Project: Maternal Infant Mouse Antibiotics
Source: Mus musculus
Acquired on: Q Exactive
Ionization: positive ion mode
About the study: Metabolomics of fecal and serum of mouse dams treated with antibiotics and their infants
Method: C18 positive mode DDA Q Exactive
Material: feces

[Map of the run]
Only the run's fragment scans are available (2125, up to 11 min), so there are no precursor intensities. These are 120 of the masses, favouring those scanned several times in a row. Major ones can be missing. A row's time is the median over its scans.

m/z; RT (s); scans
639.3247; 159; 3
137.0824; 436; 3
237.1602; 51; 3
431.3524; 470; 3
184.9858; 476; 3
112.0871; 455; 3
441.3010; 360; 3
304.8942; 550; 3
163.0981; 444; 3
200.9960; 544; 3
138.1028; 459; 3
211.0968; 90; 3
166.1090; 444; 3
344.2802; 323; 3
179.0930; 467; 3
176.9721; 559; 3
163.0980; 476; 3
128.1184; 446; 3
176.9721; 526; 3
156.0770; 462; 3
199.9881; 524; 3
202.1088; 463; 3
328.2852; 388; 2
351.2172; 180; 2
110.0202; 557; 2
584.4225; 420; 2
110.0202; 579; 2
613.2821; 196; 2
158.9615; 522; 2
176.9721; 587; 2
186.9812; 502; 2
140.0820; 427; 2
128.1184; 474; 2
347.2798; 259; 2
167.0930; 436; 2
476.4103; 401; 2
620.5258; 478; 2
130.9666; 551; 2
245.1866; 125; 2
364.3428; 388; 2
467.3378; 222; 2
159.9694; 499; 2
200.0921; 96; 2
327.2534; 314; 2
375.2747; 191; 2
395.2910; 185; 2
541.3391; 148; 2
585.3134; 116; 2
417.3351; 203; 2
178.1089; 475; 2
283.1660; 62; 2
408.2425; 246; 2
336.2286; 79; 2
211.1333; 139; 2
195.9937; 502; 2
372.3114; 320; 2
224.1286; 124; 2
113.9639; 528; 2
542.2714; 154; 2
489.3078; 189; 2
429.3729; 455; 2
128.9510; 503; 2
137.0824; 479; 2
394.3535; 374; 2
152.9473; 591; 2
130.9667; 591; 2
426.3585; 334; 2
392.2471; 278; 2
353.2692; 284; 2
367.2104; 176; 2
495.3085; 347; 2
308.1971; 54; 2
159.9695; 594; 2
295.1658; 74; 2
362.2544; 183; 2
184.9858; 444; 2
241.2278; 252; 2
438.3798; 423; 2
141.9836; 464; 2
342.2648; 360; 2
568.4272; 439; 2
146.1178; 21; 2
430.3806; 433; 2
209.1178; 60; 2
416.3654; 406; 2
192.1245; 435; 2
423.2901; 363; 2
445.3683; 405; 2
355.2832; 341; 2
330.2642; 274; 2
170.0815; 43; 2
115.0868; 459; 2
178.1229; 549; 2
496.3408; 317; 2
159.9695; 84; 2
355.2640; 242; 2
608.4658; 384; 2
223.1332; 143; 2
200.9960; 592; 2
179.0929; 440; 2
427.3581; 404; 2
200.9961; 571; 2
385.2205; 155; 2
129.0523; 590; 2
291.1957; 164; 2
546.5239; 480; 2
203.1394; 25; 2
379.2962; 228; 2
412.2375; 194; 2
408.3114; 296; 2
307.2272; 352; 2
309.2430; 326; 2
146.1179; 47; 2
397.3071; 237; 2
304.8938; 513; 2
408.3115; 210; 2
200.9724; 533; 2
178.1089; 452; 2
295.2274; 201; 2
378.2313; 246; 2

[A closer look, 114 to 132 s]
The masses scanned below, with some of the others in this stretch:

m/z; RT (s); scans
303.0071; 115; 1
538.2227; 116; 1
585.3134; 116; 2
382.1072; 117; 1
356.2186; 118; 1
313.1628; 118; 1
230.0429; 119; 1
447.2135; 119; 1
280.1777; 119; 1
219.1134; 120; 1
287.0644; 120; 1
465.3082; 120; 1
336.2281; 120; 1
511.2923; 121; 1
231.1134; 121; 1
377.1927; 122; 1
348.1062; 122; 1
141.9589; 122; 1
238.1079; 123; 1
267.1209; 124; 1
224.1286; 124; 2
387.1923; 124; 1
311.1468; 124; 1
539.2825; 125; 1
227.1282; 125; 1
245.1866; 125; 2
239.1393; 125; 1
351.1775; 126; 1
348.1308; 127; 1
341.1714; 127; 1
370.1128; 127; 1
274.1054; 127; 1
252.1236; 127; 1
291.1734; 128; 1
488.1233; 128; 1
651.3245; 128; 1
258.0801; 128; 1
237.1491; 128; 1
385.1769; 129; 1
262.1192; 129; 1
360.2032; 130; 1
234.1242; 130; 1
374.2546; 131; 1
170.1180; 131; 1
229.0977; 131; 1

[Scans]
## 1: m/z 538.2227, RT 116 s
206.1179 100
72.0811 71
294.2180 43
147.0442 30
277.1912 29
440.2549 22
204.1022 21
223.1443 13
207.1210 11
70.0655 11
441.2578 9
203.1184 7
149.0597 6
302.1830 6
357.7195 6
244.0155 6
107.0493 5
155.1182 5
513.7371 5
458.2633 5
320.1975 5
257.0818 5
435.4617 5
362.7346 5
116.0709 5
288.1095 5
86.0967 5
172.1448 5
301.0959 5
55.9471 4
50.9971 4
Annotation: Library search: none. Formula candidates: C25H36N3O8S+ 0.43. Low-mass fragments fit 155.1182 C8H15N2O+, 107.0493 C7H7O+, 72.0811 C4H10N+, 70.0655 C4H8N+.

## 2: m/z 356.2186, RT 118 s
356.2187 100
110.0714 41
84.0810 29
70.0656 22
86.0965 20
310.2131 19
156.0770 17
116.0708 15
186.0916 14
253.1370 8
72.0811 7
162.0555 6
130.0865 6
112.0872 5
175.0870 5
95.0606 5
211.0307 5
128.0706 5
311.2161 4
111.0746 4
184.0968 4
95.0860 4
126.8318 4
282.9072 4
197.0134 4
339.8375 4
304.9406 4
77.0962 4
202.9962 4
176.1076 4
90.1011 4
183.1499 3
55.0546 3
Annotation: Ion formula C17H30N3O5+; adduct and structure open. A better scan would help confirm this.
Peaks: 55.0546 C4H7+ | 70.0656 C4H8N+ | 72.0811 C4H10N+ | 84.0810 C5H10N+ | 86.0965 C5H12N+ | 95.0606 C5H7N2+ | 95.0860 C7H11+ | 110.0714 C5H8N3+ | 112.0872 C5H10N3+ | 116.0708 C5H10NO2+ | 128.0706 C6H10NO2+ | 130.0865 C6H12NO2+ | 156.0770 C6H10N3O2+ | 162.0555 C9H8NO2+ | 175.0870 C10H11N2O+ | 176.1076 C11H14NO+ | 183.1499 C10H19N2O+ | 184.0968 C9H14NO3+ | 186.0916 C12H12NO+ | 310.2131 C16H28N3O3+ | 356.2187 C17H30N3O5+ precursor

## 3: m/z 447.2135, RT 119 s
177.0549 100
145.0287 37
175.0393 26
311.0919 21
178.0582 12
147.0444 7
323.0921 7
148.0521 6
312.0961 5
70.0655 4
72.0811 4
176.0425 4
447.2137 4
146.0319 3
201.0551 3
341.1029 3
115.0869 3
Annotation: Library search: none. Formula candidates: C23H31N2O7+ 0.70. If C23H31N2O7+: fragment formulas: 177.0549 C10H9O3+, 175.0393 C10H7O3+, 147.0444 C9H7O2+, 145.0287 C9H5O2+, 70.0655 C4H8N+.

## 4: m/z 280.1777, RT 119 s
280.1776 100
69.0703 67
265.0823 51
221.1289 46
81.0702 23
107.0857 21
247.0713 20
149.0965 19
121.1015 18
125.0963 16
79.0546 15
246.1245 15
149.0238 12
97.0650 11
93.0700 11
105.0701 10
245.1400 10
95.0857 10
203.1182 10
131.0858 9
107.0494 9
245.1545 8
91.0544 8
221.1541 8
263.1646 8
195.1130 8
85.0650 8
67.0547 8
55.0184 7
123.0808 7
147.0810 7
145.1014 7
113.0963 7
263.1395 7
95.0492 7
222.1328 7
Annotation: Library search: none. Formula: undetermined. Neutral losses: H2O + NH3 to 245.1400. Low-mass fragments fit 145.1014 C11H13+, 131.0858 C10H11+, 113.0963 C7H13O+, 107.0857 C8H11+, 105.0701 C8H9+, 95.0857 C7H11+, 93.0700 C7H9+, 91.0544 C7H7+, 85.0650 C5H9O+, 81.0702 C6H9+, 79.0546 C6H7+, 69.0703 C5H9+, 67.0547 C5H7+, 55.0184 C3H3O+.

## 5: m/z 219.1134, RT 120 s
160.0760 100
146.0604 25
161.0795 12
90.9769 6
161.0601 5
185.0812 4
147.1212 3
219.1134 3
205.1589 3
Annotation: [M+H]+ of C12H14N2O2; a weak lead is N-Acetylserotonin, CC(=O)NCCc1c[nH]c2ccc(O)cc12 or something close to it. Likely class: Indoles and derivatives.
Peaks: 146.0604 C9H8NO+ | 160.0760 C10H10NO+ | 161.0601 C10H9O2+ | 219.1134 C12H15N2O2+ precursor

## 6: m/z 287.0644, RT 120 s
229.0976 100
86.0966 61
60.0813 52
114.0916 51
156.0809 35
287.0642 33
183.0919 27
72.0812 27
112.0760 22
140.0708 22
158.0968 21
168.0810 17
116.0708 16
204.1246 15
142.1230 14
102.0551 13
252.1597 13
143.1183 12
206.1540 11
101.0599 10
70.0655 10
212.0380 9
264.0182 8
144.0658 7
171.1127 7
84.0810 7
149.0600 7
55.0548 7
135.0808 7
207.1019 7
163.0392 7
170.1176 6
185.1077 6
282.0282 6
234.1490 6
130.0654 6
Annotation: Best ion formula, uncertain: C12H12N2NaO5+. Another ion of the same compound would help confirm this.

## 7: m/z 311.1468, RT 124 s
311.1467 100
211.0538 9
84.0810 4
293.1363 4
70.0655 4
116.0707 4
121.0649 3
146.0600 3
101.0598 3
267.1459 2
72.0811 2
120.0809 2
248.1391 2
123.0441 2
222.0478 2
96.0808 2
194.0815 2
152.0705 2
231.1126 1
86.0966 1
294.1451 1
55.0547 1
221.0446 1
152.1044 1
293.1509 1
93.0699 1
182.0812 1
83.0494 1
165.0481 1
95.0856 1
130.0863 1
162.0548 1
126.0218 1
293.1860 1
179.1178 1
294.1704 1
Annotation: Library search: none. Formula: undetermined. Neutral losses: H2O to 293.1363. Low-mass fragments fit 152.0705 C8H10NO2+, 130.0863 C6H12NO2+, 121.0649 C8H9O+, 120.0809 C8H10N+, 116.0707 C5H10NO2+, 101.0598 C5H9O2+, 96.0808 C6H10N+, 95.0856 C7H11+, 93.0699 C7H9+, 86.0966 C5H12N+, 84.0810 C5H10N+, 83.0494 C5H7O+, 72.0811 C4H10N+, 70.0655 C4H8N+, 55.0547 C4H7+. Often a marker: 120.0809 (phenylalanine immonium), 86.0966 (leucine or isoleucine immonium), 84.0810 (lysine or pipecolate immonium); isomers are possible.

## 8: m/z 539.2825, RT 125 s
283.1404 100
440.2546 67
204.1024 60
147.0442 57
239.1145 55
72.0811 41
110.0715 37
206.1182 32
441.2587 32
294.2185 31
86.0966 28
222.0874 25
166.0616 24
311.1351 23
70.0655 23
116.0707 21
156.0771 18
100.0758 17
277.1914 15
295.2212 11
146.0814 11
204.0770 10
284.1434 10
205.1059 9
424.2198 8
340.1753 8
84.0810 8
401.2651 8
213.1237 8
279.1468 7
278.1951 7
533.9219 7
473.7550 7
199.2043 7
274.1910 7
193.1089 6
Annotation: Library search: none. Formula: undetermined. Low-mass fragments fit 156.0771 C6H10N3O2+, 146.0814 C6H12NO3+, 116.0707 C5H10NO2+, 110.0715 C5H8N3+, 100.0758 C5H10NO+, 86.0966 C5H12N+, 84.0810 C5H10N+, 72.0811 C4H10N+, 70.0655 C4H8N+. Often a marker: 110.0715 (histidine immonium), 86.0966 (leucine or isoleucine immonium), 70.0655 (proline immonium); isomers are possible.

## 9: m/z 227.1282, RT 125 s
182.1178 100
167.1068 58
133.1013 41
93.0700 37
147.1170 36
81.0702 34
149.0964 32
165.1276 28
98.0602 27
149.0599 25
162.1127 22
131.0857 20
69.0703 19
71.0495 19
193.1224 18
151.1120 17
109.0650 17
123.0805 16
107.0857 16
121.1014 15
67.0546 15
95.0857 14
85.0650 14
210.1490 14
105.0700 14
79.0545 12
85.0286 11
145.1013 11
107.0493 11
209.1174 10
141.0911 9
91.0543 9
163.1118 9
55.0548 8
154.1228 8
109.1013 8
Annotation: C12H19O4+; most likely C12H18O4 as [M+H]+. No structure assigned.
Peaks: 55.0548 C4H7+ | 67.0546 C5H7+ | 69.0703 C5H9+ | 71.0495 C4H7O+ | 79.0545 C6H7+ | 81.0702 C6H9+ | 85.0286 C4H5O2+ | 85.0650 C5H9O+ | 91.0543 C7H7+ | 93.0700 C7H9+ | 95.0857 C7H11+ | 105.0700 C8H9+ | 107.0493 C7H7O+ | 107.0857 C8H11+ | 109.0650 C7H9O+ | 109.1013 C8H13+ | 123.0805 C8H11O+ | 131.0857 C10H11+ | 133.1013 C10H13+ | 141.0911 C8H13O2+ | 145.1013 C11H13+ | 147.1170 C11H15+ | 149.0599 C9H9O2+ | 149.0964 C10H13O+ | 151.1120 C10H15O+ | 163.1118 C11H15O+ | 165.1276 C11H17O+ | 167.1068 C10H15O2+ | 209.1174 C12H17O3+

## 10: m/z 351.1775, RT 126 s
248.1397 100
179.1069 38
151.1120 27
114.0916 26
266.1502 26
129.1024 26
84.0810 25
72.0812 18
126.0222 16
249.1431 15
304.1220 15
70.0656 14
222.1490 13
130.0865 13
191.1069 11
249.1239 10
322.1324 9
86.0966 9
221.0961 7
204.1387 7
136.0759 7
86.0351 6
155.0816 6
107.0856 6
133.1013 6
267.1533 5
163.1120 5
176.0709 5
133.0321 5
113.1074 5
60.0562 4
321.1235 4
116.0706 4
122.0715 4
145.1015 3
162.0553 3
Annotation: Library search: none. Formula: undetermined. Low-mass fragments fit 163.1120 C11H15O+, 155.0816 C7H11N2O2+, 151.1120 C10H15O+, 136.0759 C8H10NO+, 133.1013 C10H13+, 130.0865 C6H12NO2+, 129.1024 C6H13N2O+, 114.0916 C6H12NO+, 107.0856 C8H11+, 86.0966 C5H12N+, 84.0810 C5H10N+, 72.0812 C4H10N+, 70.0656 C4H8N+. Often a marker: 84.0810 (lysine or pipecolate immonium); isomers are possible.

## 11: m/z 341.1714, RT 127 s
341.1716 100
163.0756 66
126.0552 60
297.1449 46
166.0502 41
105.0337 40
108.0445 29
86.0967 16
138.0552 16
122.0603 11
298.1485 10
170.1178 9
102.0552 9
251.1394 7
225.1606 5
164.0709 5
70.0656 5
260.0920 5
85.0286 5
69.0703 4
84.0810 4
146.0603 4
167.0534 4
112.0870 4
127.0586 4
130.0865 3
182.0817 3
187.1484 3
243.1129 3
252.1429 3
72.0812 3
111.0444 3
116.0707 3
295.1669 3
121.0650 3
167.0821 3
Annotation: Best ion formula, uncertain: C16H25N2O6+.
Peaks: 69.0703 C5H9+ | 70.0656 C4H8N+ | 72.0812 C4H10N+ | 84.0810 C5H10N+ | 85.0286 C4H5O2+ | 86.0967 C5H12N+ | 102.0552 C4H8NO2+ | 105.0337 C7H5O+ | 108.0445 C6H6NO+ | 111.0444 C6H7O2+ | 116.0707 C5H10NO2+ | 122.0603 C7H8NO+ | 126.0552 C6H8NO2+ | 130.0865 C6H12NO2+ | 138.0552 C7H8NO2+ | 146.0603 C9H8NO+ | 163.0756 C10H11O2+ | 164.0709 C9H10NO2+ | 166.0502 C8H8NO3+ | 170.1178 C9H16NO2+ | 182.0817 C9H12NO3+ | 187.1484 C14H19+ | 225.1606 C12H21N2O2+ | 243.1129 C14H15N2O2+ | 251.1394 C13H19N2O3+ | 260.0920 C14H14NO4+ | 297.1449 C14H21N2O5+ | 341.1716 C16H25N2O6+ precursor

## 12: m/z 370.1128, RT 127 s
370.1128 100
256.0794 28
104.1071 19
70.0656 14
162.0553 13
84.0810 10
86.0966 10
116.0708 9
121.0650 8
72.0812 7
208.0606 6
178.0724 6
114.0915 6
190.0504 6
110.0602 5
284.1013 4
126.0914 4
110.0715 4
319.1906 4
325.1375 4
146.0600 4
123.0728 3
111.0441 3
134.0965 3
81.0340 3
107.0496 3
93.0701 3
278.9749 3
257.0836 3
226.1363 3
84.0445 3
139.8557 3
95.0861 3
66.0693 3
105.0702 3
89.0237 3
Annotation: Best ion formula, uncertain: C15H17N5NaO5+. Another ion of the same compound would help confirm this.
Peaks: 70.0656 C4H8N+ | 72.0812 C4H10N+ | 81.0340 C5H5O+ | 84.0445 C4H6NO+ | 84.0810 C5H10N+ | 86.0966 C5H12N+ | 89.0237 C3H5O3+ | 93.0701 C7H9+ | 95.0861 C7H11+ | 105.0702 C8H9+ | 107.0496 C7H7O+ | 110.0602 C6H8NO+ | 110.0715 C5H8N3+ | 111.0441 C6H7O2+ | 114.0915 C6H12NO+ | 116.0708 C5H10NO2+ | 121.0650 C8H9O+ | 126.0914 C7H12NO+ | 134.0965 C9H12N+ | 146.0600 C9H8NO+ | 162.0553 C9H8NO2+ | 178.0724 C7H8N5O+ | 190.0504 C10H8NO3+ | 284.1013 C13H15N3NaO3+ | 370.1128 C15H17N5NaO5+ precursor

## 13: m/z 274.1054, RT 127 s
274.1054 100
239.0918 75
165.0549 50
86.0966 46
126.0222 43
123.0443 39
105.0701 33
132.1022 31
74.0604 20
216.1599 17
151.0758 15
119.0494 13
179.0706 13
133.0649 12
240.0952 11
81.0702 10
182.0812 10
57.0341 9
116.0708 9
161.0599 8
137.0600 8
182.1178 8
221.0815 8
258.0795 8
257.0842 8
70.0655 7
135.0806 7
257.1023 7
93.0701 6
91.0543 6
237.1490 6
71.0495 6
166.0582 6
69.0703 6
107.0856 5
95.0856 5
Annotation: C13H17NNaO4+; most likely C13H17NO4 as [M+Na]+. No structure assigned. Likely class: Carboxylic acids and derivatives. Another ion of the same compound would help confirm this.
Peaks: 57.0341 C3H5O+ | 69.0703 C5H9+ | 70.0655 C4H8N+ | 71.0495 C4H7O+ | 74.0604 C3H8NO+ | 81.0702 C6H9+ | 86.0966 C5H12N+ | 91.0543 C7H7+ | 93.0701 C7H9+ | 95.0856 C7H11+ | 105.0701 C8H9+ | 107.0856 C8H11+ | 116.0708 C5H10NO2+ | 119.0494 C8H7O+ | 123.0443 C7H7O2+ | 132.1022 C6H14NO2+ | 133.0649 C9H9O+ | 135.0806 C9H11O+ | 137.0600 C8H9O2+ | 151.0758 C9H11O2+ | 161.0599 C10H9O2+ | 165.0549 C9H9O3+ | 179.0706 C10H11O3+ | 182.0812 C9H12NO3+ | 182.1178 C10H16NO2+ | 221.0815 C12H13O4+ | 274.1054 C13H17NNaO4+ precursor

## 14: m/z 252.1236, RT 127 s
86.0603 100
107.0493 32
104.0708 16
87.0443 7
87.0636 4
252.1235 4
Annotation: Elutes with scan 13, and together they fit one molecule, C13H17NO4, as [M+Na]+ there and [M+H]+ here. So this ion is probably C13H18NO4+.
Peaks: 86.0603 C4H8NO+ | 87.0443 C4H7O2+ | 104.0708 C4H10NO2+ | 107.0493 C7H7O+ | 252.1235 C13H18NO4+ precursor
Candidates for C13H17NO4 [M+H]+, with the chance of each: 0.21 O=C(O)CCCNC(=O)CCc1ccc(O)cc1 (in silico) | 0.79 not listed

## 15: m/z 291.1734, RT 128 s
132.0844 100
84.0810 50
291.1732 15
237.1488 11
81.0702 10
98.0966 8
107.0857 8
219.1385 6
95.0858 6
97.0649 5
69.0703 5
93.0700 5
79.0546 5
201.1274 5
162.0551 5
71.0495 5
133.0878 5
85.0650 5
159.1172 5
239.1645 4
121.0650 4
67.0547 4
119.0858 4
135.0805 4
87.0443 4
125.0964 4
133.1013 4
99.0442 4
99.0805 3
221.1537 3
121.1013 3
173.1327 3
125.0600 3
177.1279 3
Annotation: C13H27N2O3S+; most likely C13H26N2O3S as [M+H]+. No structure assigned. Likely class: Carboxylic acids and derivatives. A better scan would help confirm this.
Peaks: 67.0547 C5H7+ | 69.0703 C5H9+ | 71.0495 C4H7O+ | 79.0546 C6H7+ | 81.0702 C6H9+ | 84.0810 C5H10N+ | 85.0650 C5H9O+ | 93.0700 C7H9+ | 95.0858 C7H11+ | 97.0649 C6H9O+ | 98.0966 C6H12N+ | 107.0857 C8H11+ | 119.0858 C9H11+ | 121.0650 C8H9O+ | 132.0844 C6H14NS+ | 135.0805 C9H11O+ | 159.1172 C12H15+ | 291.1732 C13H27N2O3S+ precursor

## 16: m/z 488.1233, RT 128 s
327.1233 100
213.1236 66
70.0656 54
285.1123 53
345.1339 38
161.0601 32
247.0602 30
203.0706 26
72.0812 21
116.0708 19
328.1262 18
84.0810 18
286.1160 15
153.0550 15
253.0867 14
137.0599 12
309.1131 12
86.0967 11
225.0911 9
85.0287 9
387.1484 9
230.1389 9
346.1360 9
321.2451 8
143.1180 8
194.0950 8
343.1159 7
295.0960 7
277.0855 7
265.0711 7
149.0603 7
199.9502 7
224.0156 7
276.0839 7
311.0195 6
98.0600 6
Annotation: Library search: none. Formula: undetermined. Low-mass fragments fit 153.0550 C8H9O3+, 143.1180 C7H15N2O+, 116.0708 C5H10NO2+, 98.0600 C5H8NO+, 86.0967 C5H12N+, 85.0287 C4H5O2+, 84.0810 C5H10N+, 72.0812 C4H10N+, 70.0656 C4H8N+. Often a marker: 84.0810 (lysine or pipecolate immonium), 70.0656 (proline immonium); isomers are possible.

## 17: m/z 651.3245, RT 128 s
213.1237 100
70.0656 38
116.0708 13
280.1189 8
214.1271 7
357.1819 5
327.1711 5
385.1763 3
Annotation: C31H47N4O11+; most likely C31H46N4O11 as [M+H]+. No structure assigned.
Peaks: 70.0656 C4H8N+ | 116.0708 C5H10NO2+ | 213.1237 C10H17N2O3+ | 280.1189 C14H18NO5+ | 327.1711 C19H23N2O3+ | 357.1819 C20H25N2O4+

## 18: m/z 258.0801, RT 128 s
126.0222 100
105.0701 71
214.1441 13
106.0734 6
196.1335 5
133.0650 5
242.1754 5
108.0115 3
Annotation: C11H16NO4S+; most likely C11H15NO4S as [M+H]+. No structure assigned.
Peaks: 105.0701 C8H9+ | 126.0222 C2H8NO3S+ | 133.0650 C9H9O+
Candidates for C11H15NO4S [M+H]+, with the chance of each: 0.09 O=C(CCc1ccccc1)NCCS(=O)(=O)O (in silico) | 0.91 not listed

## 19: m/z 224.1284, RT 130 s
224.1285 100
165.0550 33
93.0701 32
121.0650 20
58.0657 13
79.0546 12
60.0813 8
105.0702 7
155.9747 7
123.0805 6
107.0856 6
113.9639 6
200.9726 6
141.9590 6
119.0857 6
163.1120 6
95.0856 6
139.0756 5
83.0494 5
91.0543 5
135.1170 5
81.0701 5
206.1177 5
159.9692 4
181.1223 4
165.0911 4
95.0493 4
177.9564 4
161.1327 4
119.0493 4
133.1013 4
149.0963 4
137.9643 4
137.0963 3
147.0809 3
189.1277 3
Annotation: Ion formula C12H18NO3+; adduct and structure open.
Peaks: 58.0657 C3H8N+ | 60.0813 C3H10N+ | 79.0546 C6H7+ | 81.0701 C6H9+ | 83.0494 C5H7O+ | 91.0543 C7H7+ | 93.0701 C7H9+ | 95.0493 C6H7O+ | 95.0856 C7H11+ | 105.0702 C8H9+ | 107.0856 C8H11+ | 119.0493 C8H7O+ | 119.0857 C9H11+ | 121.0650 C8H9O+ | 123.0805 C8H11O+ | 133.1013 C10H13+ | 135.1170 C10H15+ | 137.0963 C9H13O+ | 139.0756 C8H11O2+ | 147.0809 C10H11O+ | 149.0963 C10H13O+ | 163.1120 C11H15O+ | 165.0550 C9H9O3+ | 165.0911 C10H13O2+ | 181.1223 C11H17O2+ | 206.1177 C12H16NO2+ | 224.1285 C12H18NO3+ precursor

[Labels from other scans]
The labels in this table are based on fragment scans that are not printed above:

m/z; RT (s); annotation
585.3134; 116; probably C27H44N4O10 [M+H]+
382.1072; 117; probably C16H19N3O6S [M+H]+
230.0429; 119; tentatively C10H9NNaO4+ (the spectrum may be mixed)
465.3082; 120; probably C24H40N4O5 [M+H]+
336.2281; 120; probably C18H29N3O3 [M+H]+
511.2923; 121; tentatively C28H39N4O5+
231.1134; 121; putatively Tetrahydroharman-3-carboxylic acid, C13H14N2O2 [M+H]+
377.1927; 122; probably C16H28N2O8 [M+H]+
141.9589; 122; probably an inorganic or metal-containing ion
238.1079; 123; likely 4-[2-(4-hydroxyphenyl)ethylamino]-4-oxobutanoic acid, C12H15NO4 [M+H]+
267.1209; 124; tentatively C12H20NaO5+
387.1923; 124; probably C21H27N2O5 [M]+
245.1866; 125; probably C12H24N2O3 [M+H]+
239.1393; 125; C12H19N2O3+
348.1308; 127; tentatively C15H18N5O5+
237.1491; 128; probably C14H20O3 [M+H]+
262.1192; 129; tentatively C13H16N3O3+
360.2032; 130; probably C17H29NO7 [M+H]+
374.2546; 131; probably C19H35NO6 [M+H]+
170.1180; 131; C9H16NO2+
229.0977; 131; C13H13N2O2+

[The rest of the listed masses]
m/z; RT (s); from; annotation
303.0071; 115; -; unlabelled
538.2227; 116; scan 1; unlabelled
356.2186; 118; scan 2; probably C17H30N3O5+
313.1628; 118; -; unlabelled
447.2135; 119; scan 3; unlabelled
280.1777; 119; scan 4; unlabelled
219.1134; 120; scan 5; tentatively N-Acetylserotonin or an isomer, C12H14N2O2 [M+H]+
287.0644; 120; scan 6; tentatively C12H12N2NaO5+
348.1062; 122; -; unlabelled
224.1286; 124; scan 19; C12H18NO3+
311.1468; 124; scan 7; unlabelled
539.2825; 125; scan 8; unlabelled
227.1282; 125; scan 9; probably C12H18O4 [M+H]+
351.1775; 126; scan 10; unlabelled
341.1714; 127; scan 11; tentatively C16H25N2O6+
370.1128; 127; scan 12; tentatively C15H17N5NaO5+
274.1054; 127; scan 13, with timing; probably [M+Na]+ of the molecule that gives 252.1236 (C13H17NO4)
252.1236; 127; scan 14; probably C13H17NO4 [M+H]+
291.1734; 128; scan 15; probably C13H26N2O3S [M+H]+
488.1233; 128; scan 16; unlabelled
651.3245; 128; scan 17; probably C31H46N4O11 [M+H]+
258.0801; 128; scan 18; probably C11H15NO4S [M+H]+
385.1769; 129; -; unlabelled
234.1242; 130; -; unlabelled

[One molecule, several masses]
- At 127 s, 2 masses probably come from one molecule, C13H17NO4: 252.1236 [M+H]+ and 274.1054 [M+Na]+.